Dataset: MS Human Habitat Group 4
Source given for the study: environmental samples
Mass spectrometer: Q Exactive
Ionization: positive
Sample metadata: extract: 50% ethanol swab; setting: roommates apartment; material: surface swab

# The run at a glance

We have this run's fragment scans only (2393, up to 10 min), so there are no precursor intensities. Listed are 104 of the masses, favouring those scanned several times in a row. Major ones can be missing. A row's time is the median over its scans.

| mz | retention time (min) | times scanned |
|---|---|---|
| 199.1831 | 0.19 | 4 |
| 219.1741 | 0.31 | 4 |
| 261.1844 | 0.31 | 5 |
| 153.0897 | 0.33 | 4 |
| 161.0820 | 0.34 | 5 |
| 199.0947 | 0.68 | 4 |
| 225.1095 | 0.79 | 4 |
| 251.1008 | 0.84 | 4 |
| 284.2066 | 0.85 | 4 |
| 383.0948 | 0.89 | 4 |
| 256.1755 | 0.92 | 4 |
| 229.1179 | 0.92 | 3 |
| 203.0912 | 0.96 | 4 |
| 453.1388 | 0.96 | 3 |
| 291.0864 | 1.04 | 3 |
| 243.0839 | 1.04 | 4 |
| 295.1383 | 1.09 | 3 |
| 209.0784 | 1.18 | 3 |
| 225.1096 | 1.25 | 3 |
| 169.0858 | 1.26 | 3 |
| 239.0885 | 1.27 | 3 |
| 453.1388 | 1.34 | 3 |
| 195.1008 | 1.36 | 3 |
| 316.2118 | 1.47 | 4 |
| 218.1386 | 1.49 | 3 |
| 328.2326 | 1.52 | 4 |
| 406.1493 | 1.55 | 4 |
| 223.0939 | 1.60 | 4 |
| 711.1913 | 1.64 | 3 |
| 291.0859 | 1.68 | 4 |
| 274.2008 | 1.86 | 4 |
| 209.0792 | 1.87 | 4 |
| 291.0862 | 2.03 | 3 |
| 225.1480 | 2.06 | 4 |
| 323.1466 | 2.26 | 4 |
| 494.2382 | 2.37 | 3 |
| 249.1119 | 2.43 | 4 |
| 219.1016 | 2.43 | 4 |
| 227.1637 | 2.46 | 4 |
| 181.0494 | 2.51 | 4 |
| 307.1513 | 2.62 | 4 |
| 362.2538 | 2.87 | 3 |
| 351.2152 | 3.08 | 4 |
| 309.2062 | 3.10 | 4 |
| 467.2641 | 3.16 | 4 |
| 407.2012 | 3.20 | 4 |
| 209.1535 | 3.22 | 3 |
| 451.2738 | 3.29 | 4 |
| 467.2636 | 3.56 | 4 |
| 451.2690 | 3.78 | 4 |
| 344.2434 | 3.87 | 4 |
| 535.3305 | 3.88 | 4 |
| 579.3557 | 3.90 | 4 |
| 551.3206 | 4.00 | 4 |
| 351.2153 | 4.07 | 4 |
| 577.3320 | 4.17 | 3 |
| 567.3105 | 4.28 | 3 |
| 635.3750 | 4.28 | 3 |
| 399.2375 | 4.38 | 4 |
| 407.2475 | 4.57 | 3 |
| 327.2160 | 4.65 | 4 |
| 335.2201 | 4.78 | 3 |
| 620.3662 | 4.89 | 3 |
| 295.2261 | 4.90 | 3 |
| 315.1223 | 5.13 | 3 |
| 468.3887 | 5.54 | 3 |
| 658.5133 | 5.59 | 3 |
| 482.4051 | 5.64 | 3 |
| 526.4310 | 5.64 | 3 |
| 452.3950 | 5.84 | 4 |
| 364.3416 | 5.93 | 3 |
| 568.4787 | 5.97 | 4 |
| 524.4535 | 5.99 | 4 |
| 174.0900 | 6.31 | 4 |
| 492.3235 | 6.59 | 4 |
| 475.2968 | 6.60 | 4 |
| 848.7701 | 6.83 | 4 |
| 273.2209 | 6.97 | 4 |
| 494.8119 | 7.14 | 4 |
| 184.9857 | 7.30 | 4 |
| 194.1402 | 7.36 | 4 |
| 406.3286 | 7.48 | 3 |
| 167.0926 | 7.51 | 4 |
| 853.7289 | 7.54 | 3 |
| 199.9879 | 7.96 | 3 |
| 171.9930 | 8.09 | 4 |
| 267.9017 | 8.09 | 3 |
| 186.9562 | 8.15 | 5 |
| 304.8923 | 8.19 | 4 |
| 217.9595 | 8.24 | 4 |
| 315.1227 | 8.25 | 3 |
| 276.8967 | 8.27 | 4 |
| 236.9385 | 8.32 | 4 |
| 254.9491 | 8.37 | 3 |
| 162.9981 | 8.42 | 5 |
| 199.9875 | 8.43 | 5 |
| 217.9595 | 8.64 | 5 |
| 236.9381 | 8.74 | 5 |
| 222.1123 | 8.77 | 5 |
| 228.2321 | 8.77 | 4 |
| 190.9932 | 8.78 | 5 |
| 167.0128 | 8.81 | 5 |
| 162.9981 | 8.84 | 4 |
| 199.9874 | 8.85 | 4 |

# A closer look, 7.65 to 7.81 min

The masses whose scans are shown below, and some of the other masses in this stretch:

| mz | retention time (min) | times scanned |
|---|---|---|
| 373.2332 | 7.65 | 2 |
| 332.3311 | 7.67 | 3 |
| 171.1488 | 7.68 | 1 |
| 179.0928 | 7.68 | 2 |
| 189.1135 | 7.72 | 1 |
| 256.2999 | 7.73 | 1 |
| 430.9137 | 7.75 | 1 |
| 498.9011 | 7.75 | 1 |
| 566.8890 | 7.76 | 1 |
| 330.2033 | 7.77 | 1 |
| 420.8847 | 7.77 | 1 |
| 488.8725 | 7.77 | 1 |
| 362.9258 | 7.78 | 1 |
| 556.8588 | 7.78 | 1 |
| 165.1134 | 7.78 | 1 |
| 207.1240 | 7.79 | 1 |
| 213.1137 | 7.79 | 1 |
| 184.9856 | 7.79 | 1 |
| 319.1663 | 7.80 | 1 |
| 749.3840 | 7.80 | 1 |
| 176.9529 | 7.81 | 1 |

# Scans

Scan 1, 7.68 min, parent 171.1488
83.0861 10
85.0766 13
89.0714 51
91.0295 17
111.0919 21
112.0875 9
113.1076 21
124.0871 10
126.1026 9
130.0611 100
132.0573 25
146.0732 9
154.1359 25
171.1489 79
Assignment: Tentative composition C9H19N2O+. This spectrum alone may not be enough to confirm it.

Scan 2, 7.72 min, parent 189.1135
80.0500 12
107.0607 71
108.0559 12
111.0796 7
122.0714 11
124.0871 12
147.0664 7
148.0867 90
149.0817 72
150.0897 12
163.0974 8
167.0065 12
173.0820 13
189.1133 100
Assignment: Tentative composition C10H13N4+. (p = 0.88).
Fragment ions:
  189.1133 = C10H13N4+ precursor
  173.0820 = C9H9N4+ loss of CH4
  163.0974 = C8H11N4+ loss of C2H2
  150.0897 = C7H10N4+•
  149.0817 = C7H9N4+ loss of C3H4
  148.0867 = C8H10N3+ loss of C2H3N
  147.0664 = C7H7N4+ loss of C3H6
  124.0871 = C6H10N3+ loss of C4H3N
  122.0714 = C6H8N3+ loss of C4H5N
  108.0559 = C5H6N3+ loss of C5H7N
  107.0607 = C6H7N2+ loss of C4H6N2
  80.0500 = C5H6N+

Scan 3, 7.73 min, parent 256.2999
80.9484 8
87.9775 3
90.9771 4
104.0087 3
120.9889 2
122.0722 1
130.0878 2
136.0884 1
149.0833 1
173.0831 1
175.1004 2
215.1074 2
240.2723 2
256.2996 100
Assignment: Tentative composition C17H38N+. This scan alone may not settle the call.

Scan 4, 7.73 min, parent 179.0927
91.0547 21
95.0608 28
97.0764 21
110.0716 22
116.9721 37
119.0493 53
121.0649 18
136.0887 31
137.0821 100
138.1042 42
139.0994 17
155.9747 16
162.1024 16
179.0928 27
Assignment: Likely formula C8H10N4O ([M+H]+, ion C8H11N4O+).

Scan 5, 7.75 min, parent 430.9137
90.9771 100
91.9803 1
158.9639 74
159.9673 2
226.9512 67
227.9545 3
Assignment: Likely salt cluster ion. (p = 0.84)

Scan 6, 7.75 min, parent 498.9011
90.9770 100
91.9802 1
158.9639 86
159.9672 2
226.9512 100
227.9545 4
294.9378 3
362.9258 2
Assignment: Likely salt cluster ion. (p = 0.96)

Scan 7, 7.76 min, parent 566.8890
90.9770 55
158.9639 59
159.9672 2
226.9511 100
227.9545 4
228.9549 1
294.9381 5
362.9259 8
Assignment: Likely salt cluster ion. (p = 0.80)

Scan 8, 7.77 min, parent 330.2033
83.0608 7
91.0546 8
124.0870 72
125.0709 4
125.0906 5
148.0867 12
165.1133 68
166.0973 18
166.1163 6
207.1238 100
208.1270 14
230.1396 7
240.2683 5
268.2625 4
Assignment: Fragments with one fitting formula: 166.0973 C8H12N3O+, 124.0870 C6H10N3+, 91.0546 C7H7+, 83.0608 C4H7N2+.

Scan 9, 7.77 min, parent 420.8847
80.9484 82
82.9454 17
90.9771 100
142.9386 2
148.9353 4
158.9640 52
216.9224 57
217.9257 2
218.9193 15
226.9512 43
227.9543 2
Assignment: Likely inorganic or metal-containing ion. (p = 0.80)

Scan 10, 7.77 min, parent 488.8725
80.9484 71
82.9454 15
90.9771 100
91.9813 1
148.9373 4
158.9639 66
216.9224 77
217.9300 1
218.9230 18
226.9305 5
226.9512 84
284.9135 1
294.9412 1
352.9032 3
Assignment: Likely inorganic or metal-containing ion. (p = 0.80)

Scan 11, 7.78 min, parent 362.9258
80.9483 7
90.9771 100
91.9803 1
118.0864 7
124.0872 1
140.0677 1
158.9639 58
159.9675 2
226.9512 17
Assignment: Likely salt cluster ion. (p = 0.94)

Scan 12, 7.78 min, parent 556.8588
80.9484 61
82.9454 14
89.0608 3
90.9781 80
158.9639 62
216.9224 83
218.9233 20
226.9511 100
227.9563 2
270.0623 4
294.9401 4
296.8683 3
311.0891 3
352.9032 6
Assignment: Likely inorganic or metal-containing ion. (p = 0.80)

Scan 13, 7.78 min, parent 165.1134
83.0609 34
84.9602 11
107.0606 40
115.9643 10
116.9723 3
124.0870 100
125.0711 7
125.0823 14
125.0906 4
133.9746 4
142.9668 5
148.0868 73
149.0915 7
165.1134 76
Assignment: Composition C8H13N4+; not identified further. (p = 1.00).
Fragment ions:
  165.1134 = C8H13N4+ precursor
  148.0868 = C8H10N3+ loss of NH3
  125.0823 = C5H9N4+ loss of C3H4
  124.0870 = C6H10N3+ loss of C2H3N
  107.0606 = C6H7N2+ loss of C2H6N2
  83.0609 = C4H7N2+ loss of C4H6N2

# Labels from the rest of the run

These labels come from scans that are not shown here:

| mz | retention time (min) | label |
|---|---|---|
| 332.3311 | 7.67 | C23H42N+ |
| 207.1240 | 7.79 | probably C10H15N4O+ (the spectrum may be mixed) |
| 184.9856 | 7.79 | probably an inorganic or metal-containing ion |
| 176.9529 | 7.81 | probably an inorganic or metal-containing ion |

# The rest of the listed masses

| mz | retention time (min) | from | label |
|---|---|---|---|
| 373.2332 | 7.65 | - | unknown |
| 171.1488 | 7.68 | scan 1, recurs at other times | tentatively C9H19N2O+ (perhaps background, or a peak's tail) |
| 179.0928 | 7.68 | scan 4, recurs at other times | probably C8H10N4O [M+H]+ (perhaps background, or a peak's tail) |
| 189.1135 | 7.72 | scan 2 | tentatively C10H13N4+ |
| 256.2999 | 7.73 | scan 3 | tentatively C17H38N+ |
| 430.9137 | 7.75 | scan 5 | probably a salt cluster ion |
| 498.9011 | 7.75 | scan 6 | probably a salt cluster ion |
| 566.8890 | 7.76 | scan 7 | probably a salt cluster ion |
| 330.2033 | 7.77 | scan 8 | unknown |
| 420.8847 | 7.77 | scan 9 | probably an inorganic or metal-containing ion |
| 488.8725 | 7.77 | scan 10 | probably an inorganic or metal-containing ion |
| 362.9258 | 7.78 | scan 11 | probably a salt cluster ion |
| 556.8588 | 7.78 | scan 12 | probably an inorganic or metal-containing ion |
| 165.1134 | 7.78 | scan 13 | C8H13N4+ |
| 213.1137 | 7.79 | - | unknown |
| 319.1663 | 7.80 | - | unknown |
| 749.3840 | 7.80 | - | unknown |